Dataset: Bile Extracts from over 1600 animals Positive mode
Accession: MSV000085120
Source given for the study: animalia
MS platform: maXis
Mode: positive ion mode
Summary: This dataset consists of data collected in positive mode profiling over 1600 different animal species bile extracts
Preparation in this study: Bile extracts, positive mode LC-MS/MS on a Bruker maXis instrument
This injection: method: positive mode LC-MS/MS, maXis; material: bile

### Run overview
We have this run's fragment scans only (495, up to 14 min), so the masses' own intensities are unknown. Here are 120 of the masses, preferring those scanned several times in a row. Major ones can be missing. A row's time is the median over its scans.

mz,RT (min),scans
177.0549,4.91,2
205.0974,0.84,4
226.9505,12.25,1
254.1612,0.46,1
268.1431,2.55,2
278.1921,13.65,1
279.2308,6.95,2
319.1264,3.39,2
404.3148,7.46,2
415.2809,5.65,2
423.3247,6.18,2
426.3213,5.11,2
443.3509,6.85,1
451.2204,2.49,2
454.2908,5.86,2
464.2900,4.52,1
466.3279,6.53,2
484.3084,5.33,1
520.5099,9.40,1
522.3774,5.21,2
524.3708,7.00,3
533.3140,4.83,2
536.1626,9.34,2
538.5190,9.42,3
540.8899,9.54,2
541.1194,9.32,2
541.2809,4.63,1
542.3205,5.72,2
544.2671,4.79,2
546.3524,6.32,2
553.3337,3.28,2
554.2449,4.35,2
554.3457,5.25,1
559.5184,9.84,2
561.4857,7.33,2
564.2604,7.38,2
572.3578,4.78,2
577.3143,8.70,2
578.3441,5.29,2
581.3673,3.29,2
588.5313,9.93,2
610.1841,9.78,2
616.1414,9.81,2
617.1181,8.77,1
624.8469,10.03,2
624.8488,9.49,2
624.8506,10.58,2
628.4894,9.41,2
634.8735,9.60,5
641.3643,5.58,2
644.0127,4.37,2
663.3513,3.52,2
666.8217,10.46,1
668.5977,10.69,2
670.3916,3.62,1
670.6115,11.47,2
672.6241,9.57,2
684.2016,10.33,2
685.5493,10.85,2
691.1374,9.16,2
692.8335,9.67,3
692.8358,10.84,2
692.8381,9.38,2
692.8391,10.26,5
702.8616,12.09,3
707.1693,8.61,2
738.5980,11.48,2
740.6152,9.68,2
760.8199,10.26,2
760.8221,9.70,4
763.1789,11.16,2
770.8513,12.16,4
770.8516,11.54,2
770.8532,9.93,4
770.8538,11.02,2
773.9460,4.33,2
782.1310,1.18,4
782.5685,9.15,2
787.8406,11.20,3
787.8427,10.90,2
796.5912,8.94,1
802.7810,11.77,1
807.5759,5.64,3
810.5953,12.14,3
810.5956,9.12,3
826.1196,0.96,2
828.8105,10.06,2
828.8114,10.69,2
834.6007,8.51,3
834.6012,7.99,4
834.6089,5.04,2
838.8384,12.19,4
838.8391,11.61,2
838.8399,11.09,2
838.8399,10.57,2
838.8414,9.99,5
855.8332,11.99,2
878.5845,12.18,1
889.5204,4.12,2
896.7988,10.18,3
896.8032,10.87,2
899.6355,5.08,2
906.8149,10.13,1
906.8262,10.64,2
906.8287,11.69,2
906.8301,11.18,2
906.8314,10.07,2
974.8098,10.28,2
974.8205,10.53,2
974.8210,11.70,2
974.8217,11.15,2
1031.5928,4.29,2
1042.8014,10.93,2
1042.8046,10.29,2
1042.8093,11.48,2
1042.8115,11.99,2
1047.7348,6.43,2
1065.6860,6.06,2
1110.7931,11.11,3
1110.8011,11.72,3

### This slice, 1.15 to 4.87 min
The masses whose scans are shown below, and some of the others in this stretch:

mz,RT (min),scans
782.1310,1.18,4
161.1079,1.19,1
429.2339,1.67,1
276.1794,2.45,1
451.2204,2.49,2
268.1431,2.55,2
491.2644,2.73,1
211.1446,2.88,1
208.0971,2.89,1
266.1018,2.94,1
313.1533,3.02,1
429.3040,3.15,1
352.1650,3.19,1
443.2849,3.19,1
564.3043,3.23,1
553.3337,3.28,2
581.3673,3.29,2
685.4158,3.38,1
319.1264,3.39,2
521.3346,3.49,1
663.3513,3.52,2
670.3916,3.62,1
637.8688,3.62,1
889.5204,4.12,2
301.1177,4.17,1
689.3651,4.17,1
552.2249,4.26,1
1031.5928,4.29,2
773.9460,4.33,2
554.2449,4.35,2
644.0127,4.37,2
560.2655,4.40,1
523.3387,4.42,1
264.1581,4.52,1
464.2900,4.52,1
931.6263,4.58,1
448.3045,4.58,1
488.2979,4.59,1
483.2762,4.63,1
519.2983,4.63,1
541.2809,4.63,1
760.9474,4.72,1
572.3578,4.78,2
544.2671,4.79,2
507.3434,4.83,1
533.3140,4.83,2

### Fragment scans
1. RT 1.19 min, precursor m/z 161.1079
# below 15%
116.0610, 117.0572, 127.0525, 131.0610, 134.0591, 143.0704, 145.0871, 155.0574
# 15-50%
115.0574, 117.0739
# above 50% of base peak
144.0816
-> Likely Tryptamine, NCCc1c[nH]c2ccccc12 (C10H12N2, [M+H]+). Likely class: Indoles and derivatives.
Chance of each structure for C10H12N2 [M+H]+:
- Tryptamine, NCCc1c[nH]c2ccccc12, p=0.78
- not listed, p=0.22
Peaks:
- 144.0816 C10H10N+ loss of NH3
- 131.0610 C8H7N2+ loss of C2H6

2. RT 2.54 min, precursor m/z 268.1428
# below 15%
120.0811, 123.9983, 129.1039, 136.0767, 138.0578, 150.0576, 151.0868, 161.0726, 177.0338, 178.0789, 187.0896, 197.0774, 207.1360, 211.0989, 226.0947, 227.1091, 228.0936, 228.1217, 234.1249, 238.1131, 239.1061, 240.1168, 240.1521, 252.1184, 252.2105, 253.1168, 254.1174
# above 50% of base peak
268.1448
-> The ion is C16H18N3O+. A better scan would help confirm this.

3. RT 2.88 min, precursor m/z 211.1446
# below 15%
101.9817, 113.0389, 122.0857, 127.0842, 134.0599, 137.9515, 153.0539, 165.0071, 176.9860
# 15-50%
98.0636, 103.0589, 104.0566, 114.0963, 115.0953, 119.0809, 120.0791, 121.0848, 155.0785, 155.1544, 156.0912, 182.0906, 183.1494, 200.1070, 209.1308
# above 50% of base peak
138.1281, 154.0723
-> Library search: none. No formula scored well. Mass differences fit CO to 183.1494. By mass alone: 155.1544 C9H19N2+, 138.1281 C9H16N+.

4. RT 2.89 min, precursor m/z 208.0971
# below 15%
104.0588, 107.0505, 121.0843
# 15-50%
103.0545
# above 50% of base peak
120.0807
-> Likely N-acetylphenylalanine, CC(=O)NC(Cc1ccccc1)C(=O)O (C11H13NO3, [M+H]+). Likely class: Carboxylic acids and derivatives.
Chance of each structure for C11H13NO3 [M+H]+:
- N-acetylphenylalanine, CC(=O)NC(Cc1ccccc1)C(=O)O, p=0.89
- not listed, p=0.11
Peaks:
- 120.0807 C8H10N+ phenylalanine immonium
- 107.0505 C7H7O+
- 103.0545 C8H7+

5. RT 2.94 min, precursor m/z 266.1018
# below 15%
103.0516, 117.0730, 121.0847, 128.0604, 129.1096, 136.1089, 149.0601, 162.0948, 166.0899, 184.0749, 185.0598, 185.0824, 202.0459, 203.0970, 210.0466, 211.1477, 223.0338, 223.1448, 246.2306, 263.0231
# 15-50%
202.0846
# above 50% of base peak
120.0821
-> Likely formula C13H15NO5 ([M+H]+, ion C13H16NO5+). A better scan would help confirm this.
Chance of each structure for C13H15NO5 [M+H]+:
- N-succinyl-phenylalanine, O=C(O)CCC(=O)NC(Cc1ccccc1)C(=O)O, p=0.26
- CC(C(=O)O)C(=O)NC(Cc1ccccc1)C(=O)O, p=0.07
- not listed, p=0.67
Peaks:
- 202.0846 C12H12NO2+ loss of CH2O2 + H2O
- 185.0824 C9H13O4+ loss of C4H3NO
- 185.0598 C12H9O2+
- 184.0749 C12H10NO+
- 149.0601 C9H9O2+
- 120.0821 C8H10N+

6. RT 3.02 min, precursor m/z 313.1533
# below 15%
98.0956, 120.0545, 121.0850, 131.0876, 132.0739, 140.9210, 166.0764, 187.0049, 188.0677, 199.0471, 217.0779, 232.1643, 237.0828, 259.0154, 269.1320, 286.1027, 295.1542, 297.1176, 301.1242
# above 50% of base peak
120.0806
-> Tentatively Phe-Phe, NC(Cc1ccccc1)C(=O)NC(Cc1ccccc1)C(=O)O or a related isomer (C18H20N2O3, [M+H]+). Likely class: Carboxylic acids and derivatives.
Chance of each structure for C18H20N2O3 [M+H]+:
- Phe-Phe, NC(Cc1ccccc1)C(=O)NC(Cc1ccccc1)C(=O)O, p=0.34
- not listed, p=0.66
Peaks:
- 217.0779 C15H9N2+
- 120.0806 C8H10N+
- 98.0956 C6H12N+

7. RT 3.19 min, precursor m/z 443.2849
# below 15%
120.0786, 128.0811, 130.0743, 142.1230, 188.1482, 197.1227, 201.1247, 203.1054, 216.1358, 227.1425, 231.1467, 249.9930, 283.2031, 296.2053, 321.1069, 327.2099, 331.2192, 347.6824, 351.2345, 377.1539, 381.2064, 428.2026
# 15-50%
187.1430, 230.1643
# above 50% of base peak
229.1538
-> Likely formula C21H38N4O6 ([M+H]+, ion C21H39N4O6+). A better scan would help confirm this.
Chance of each structure for C21H38N4O6 [M+H]+:
- CCC(C)C(NC(=O)C(N)C(C)O)C(=O)NC(CC(C)C)C(=O)N1CCCC1C(=O)O (in silico), p=0.04
- CCC(C)C(NC(=O)C(CC(C)C)NC(=O)C(N)C(C)O)C(=O)N1CCCC1C(=O)O (in silico), p=0.03
- CC(C)CC(NC(=O)C(N)C(C)O)C(=O)NC(CC(C)C)C(=O)N1CCCC1C(=O)O (in silico), p=0.03
- not listed, p=0.90
Peaks:
- 327.2099 C20H27N2O2+
- 296.2053 C13H30NO6+
- 230.1643 C14H20N3+
- 229.1538 C11H21N2O3+
- 227.1425 C16H19O+
- 201.1247 C9H17N2O3+
- 197.1227 C5H17N4O4+
- 187.1430 C9H19N2O2+
- 142.1230 C8H16NO+
- 128.0811 C5H10N3O+

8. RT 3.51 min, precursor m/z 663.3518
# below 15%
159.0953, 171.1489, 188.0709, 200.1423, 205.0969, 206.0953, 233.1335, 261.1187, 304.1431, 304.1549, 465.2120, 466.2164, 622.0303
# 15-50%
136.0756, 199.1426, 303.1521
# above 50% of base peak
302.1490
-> [M+H]+ of C35H46N6O7; probably Tynorphin, CC(C)C(N)C(=O)NC(C(=O)NC(Cc1ccc(O)cc1)C(=O)N1CCCC1C(=O)NC(Cc1c[nH]c2ccccc12)C(=O)O)C(C)C or a near isomer.
Peaks:
- 261.1187 C9H17N4O5+
- 205.0969 C11H13N2O2+
- 188.0709 C11H10NO2+
- 171.1489 C9H19N2O+
- 136.0756 C8H10NO+

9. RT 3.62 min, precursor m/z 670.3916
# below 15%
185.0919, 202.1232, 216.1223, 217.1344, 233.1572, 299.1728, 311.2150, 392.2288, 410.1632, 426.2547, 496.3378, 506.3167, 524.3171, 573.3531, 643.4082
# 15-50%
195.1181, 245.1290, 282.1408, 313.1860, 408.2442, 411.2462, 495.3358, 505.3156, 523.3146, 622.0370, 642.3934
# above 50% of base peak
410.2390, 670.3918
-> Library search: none. Ranked ion formulas (unconfirmed): C33H56N3O11+ 0.10. Mass differences fit CO to 642.3934.

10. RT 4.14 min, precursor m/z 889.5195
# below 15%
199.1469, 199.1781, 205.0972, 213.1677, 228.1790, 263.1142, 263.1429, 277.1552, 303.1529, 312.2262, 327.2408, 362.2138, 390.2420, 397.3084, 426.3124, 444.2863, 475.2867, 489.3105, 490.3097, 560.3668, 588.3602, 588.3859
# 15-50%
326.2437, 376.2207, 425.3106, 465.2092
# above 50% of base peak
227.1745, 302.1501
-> Tentative composition C47H69N8O9+.
Chance of each structure for C47H68N8O9 [M+H]+:
- CC(C)CC(N)C(=O)NC(CC(C)C)C(=O)NC(C(=O)NC(C(=O)NC(Cc1ccc(O)cc1)C(=O)N1CCCC1C(=O)NC(Cc1c[nH]c2ccccc12)C(=O)O)C(C)C)C(C)C, p=0.19
- not listed, p=0.81
Peaks:
- 326.2437 C17H32N3O3+
- 302.1501 C16H20N3O3+
- 277.1552 C15H21N2O3+
- 263.1429 C19H19O+
- 205.0972 C11H13N2O2+
- 199.1469 C15H19+

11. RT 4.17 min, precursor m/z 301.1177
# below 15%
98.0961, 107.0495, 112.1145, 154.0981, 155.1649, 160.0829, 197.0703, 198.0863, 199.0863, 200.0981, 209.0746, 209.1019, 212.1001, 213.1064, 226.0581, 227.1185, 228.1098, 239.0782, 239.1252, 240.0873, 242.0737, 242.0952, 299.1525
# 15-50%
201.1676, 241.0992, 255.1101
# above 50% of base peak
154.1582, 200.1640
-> The ion is C16H17N2O4+. A better scan would help confirm this. Some main peaks are unassigned, so the spectrum may be mixed.

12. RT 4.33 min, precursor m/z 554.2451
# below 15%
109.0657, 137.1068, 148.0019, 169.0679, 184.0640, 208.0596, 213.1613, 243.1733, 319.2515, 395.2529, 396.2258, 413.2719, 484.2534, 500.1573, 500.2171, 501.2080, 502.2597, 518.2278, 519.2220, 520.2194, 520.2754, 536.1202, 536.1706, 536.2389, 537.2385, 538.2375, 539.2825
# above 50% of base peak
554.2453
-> Tentative composition C29H36N3O8+. A better scan would help confirm this.
Peaks:
- 554.2453 C29H36N3O8+ precursor
- 536.2389 C29H34N3O7+ loss of H2O
- 518.2278 C29H32N3O6+ loss of 2 H2O
- 500.2171 C29H30N3O5+ loss of 3 H2O
- 243.1733 C17H23O+
- 208.0596 C10H10NO4+

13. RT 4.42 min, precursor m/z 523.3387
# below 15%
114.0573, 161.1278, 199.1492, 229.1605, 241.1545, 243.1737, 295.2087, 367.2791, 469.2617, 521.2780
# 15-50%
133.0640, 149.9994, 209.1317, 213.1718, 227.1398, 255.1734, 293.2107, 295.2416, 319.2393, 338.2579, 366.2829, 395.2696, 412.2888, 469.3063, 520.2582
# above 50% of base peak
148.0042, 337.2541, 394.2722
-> Tentatively CC(CCC(=O)NCC(=O)NCC(=O)O)C1CCC2C3C(O)CC4CC(O)CCC4(C)C3CC(O)C12C or a related isomer (C28H46N2O7, [M+H]+). Likely class: Steroids and steroid derivatives.
Peaks:
- 469.3063 C28H41N2O4+ loss of 3 H2O
- 412.2888 C26H38NO3+
- 395.2696 C25H35N2O2+
- 394.2722 C26H36NO2+
- 367.2791 C17H39N2O6+
- 319.2393 C19H31N2O2+
- 295.2416 C22H31+
- 295.2087 C14H31O6+
- 293.2107 C18H29O3+
- 255.1734 C18H23O+
- 243.1737 C17H23O+
- 241.1545 C12H21N2O3+
- 229.1605 C16H21O+
- 227.1398 C11H19N2O3+
- 209.1317 C16H17+
- 199.1492 C15H19+
- 161.1278 C7H17N2O2+
- 133.0640 C9H9O+

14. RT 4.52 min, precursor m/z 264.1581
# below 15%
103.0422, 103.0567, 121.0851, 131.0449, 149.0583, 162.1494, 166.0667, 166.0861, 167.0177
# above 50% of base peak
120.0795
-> Tentatively 2-(4-methylpentanoylamino)-3-phenylpropanoic acid, CC(C)CCC(=O)NC(Cc1ccccc1)C(=O)O or a related isomer (C15H21NO3, [M+H]+). Likely class: Carboxylic acids and derivatives.
Peaks:
- 166.0861 C9H12NO2+ loss of C6H10O
- 166.0667 C12H8N+
- 149.0583 C9H9O2+
- 120.0795 C8H10N+

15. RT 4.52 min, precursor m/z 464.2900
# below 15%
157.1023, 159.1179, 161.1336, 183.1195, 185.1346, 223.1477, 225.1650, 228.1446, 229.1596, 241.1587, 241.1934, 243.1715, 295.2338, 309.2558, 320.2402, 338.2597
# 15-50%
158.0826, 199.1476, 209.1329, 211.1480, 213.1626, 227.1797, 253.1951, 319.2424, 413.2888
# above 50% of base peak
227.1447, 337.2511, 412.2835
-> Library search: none. Ranked ion formulas (unconfirmed): C28H38N3O3+ 0.32.

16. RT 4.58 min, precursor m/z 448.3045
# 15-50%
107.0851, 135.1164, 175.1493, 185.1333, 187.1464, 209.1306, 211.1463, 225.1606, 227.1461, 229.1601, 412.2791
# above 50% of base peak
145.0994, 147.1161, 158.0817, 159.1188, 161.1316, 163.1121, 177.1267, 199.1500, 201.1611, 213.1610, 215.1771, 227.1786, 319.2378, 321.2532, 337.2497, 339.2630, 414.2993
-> The ion is C26H42NO5+. Likely class: Steroids and steroid derivatives.
Peaks:
- 337.2497 C24H33O+
- 229.1601 C16H21O+
- 227.1786 C17H23+
- 211.1463 C16H19+
- 209.1306 C16H17+
- 199.1500 C15H19+
- 187.1464 C14H19+
- 185.1333 C14H17+
- 177.1267 C12H17O+
- 175.1493 C13H19+
- 163.1121 C11H15O+
- 161.1316 C12H17+
- 158.0817 C7H12NO3+
- 147.1161 C11H15+
- 135.1164 C10H15+
- 107.0851 C8H11+

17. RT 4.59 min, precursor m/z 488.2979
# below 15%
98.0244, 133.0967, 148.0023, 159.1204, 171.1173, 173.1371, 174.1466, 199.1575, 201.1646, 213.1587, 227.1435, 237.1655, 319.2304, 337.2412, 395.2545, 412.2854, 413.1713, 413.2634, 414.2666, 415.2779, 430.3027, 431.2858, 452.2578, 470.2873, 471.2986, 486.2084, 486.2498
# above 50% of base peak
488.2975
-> Likely formula C26H43NO6 ([M+Na]+, ion C26H43NNaO6+). Likely class: Steroids and steroid derivatives.
Chance of each structure for C26H43NO6 [M+Na]+:
- CC(CCC(=O)NCC(=O)O)C1CCC2C3(O)CCC4CC(O)CCC4(C)C3CC(O)C12C, p=0.06
- CC(CCC(=O)NCC(=O)O)C1CCC2C3CC(O)C4CC(O)CCC4(C)C3CC(O)C12C, p=0.05
- glycocholic acid, CC(CCC(=O)NCC(=O)O)C1CCC2C3C(O)CC4CC(O)CCC4(C)C3CC(O)C12C, p=0.04
- glycohyocholic acid, CC(CCC(=O)NCC(=O)O)C1CCC2C3C(O)C(O)C4CC(O)CCC4(C)C3CCC12C, p=0.04
- not listed, p=0.81
Peaks:
- 488.2975 C26H43NNaO6+ precursor
- 470.2873 C26H41NNaO5+ loss of H2O
- 415.2779 C24H40NaO4+ loss of C2H3NO2
- 413.2634 C24H38NaO4+ loss of C2H5NO2
- 237.1655 C18H21+
- 227.1435 C16H19O+
- 201.1646 C15H21+
- 171.1173 C13H15+
- 98.0244 C4H4NO2+

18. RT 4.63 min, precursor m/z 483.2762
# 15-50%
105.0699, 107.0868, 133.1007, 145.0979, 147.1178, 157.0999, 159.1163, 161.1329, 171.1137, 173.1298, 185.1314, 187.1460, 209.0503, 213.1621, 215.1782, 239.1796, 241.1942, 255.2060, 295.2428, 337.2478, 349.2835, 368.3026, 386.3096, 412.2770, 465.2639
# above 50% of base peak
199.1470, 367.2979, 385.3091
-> Likely formula C26H46O8S ([M+H-2H2O]+, ion C26H43O6S+). Likely class: Steroids and steroid derivatives.
Chance of each structure for C26H46O8S [M+H-2H2O]+:
- CC(CCC(CCO)OS(=O)(=O)O)C1CCC2C3C(O)CC4CC(O)CCC4(C)C3CC(O)C12C, p=0.14
- CC(CCC(O)CCOS(=O)(=O)O)C1CCC2C3C(O)CC4CC(O)CCC4(C)C3CC(O)C12C (in silico), p=0.11
- not listed, p=0.75
Peaks:
- 465.2639 C26H41O5S+ loss of H2O
- 385.3091 C26H41O2+ loss of H2O4S
- 241.1942 C18H25+
- 239.1796 C18H23+
- 215.1782 C16H23+
- 213.1621 C16H21+
- 199.1470 C15H19+
- 185.1314 C14H17+
- 161.1329 C12H17+
- 159.1163 C12H15+
- 157.0999 C12H13+
- 147.1178 C11H15+
- 133.1007 C10H13+
- 107.0868 C8H11+
- 105.0699 C8H9+

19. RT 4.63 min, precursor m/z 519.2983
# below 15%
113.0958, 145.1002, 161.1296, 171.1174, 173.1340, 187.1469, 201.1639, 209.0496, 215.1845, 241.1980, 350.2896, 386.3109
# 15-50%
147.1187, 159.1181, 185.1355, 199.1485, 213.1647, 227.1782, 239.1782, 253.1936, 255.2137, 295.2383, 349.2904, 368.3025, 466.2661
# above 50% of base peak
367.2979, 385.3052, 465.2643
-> Elutes with scan 18, and the two masses fit one molecule, C26H46O8S, as [M+H-2H2O]+ there and [M+H]+ here. So this ion is probably C26H47O8S+.
Chance of each structure for C26H46O8S [M+H]+:
- CC(CCC(CCO)OS(=O)(=O)O)C1CCC2C3C(O)CC4CC(O)CCC4(C)C3CC(O)C12C, p=0.10
- CC(CCC(O)CCOS(=O)(=O)O)C1CCC2C3C(O)CC4CC(O)CCC4(C)C3CC(O)C12C (in silico), p=0.08
- CC(CCC(O)C(C)OS(=O)(=O)O)C1CCC2C3C(O)CC4CC(O)CCC4(C)C3CC(O)C12C (in silico), p=0.04
- not listed, p=0.78
Peaks:
- 465.2643 C26H41O5S+ loss of 3 H2O
- 349.2904 C23H41S+
- 255.2137 C16H31S+
- 253.1936 C19H25+
- 241.1980 C15H29S+
- 239.1782 C18H23+
- 227.1782 C17H23+
- 215.1845 C13H27S+
- 213.1647 C16H21+
- 209.0496 C7H13O5S+
- 201.1639 C15H21+
- 199.1485 C15H19+
- 187.1469 C14H19+
- 185.1355 C11H21S+
- 173.1340 C13H17+
- 171.1174 C13H15+
- 159.1181 C12H15+
- 147.1187 C8H19S+
- 145.1002 C11H13+
- 113.0958 C7H13O+

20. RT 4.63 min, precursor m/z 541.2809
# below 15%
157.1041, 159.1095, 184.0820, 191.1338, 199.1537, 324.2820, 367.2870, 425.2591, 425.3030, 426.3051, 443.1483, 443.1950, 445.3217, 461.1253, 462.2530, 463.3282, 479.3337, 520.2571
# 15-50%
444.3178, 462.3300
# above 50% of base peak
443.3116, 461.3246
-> Level 3: C26H46O8S | [M+Na]+ | C1CC(O)CC2CC(O)C3C(CC(O)C4(C)C(C(C)CCC(CCO)OS(=O)(=O)O)CCC34)C12C or isomer. Compound class: Steroids and steroid derivatives.
Peaks:
- 461.3246 C26H46NaO5+ loss of SO3
- 443.3116 C26H44NaO4+ loss of H2O4S
- 425.3030 C23H46NaO3S+
- 157.1041 C9H17S+

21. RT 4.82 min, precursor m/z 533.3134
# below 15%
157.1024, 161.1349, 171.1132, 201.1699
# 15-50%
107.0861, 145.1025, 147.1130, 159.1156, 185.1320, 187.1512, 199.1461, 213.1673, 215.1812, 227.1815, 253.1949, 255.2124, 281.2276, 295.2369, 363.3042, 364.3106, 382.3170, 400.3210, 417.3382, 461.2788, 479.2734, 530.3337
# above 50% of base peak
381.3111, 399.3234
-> The ion is C27H49O8S+. A better scan would help confirm this. Some main peaks are unassigned, so the spectrum may be mixed.

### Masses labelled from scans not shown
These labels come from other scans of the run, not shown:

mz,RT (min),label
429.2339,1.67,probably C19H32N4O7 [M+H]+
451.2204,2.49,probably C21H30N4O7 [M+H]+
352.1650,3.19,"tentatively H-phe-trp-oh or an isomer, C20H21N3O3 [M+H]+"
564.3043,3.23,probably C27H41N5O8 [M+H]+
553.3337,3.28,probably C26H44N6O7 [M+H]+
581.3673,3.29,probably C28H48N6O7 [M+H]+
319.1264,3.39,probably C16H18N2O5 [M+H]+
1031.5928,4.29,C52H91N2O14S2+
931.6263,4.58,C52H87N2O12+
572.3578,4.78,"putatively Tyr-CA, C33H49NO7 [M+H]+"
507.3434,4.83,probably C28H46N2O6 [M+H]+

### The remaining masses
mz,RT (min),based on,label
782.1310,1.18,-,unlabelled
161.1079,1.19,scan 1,"likely Tryptamine, C10H12N2 [M+H]+"
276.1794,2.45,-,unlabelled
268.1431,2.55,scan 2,probably C16H18N3O+
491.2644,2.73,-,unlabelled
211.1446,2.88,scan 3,unlabelled
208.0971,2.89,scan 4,"likely N-acetylphenylalanine, C11H13NO3 [M+H]+"
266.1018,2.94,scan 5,probably C13H15NO5 [M+H]+
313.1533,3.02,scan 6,"tentatively Phe-Phe or an isomer, C18H20N2O3 [M+H]+"
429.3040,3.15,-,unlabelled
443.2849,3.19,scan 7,probably C21H38N4O6 [M+H]+
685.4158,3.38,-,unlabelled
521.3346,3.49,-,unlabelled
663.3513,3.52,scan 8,"likely Tynorphin or an isomer, C35H46N6O7 [M+H]+"
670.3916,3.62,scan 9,unlabelled
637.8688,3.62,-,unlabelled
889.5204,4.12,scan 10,tentatively C47H69N8O9+
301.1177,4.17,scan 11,probably C16H17N2O4+ (the spectrum may be mixed)
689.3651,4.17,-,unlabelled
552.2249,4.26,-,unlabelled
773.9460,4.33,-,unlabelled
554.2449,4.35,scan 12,tentatively C29H36N3O8+
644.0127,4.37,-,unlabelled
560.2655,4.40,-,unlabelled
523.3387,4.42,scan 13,"tentatively CC(CCC(=O)NCC(=O)NCC(=O)O)C1CCC2C3C(O)CC4CC(O)CCC4(C)C3CC(O)C12C or an isomer, C28H46N2O7 [M+H]+"
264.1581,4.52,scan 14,"tentatively 2-(4-methylpentanoylamino)-3-phenylpropanoic acid or an isomer, C15H21NO3 [M+H]+"
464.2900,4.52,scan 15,unlabelled
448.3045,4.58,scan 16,C26H42NO5+
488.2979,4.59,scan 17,probably C26H43NO6 [M+Na]+
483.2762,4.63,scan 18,probably C26H46O8S [M+H-2H2O]+
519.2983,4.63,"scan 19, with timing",probably [M+H]+ of the molecule that gives 541.2809 (C26H46O8S)
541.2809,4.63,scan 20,"tentatively CC(CCC(CCO)OS(=O)(=O)O)C1CCC2C3C(O)CC4CC(O)CCC4(C)C3CC(O)C12C or an isomer, C26H46O8S [M+Na]+"
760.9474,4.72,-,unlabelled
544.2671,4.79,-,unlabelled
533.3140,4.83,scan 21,probably C27H49O8S+ (the spectrum may be mixed)

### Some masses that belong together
- At 4.63 min, 2 masses probably come from one molecule, tentatively CC(CCC(CCO)OS(=O)(=O)O)C1CCC2C3C(O)CC4CC(O)CCC4(C)C3CC(O)C12C or an isomer (C26H46O8S): 541.2809 [M+Na]+ and 519.2983 [M+H]+.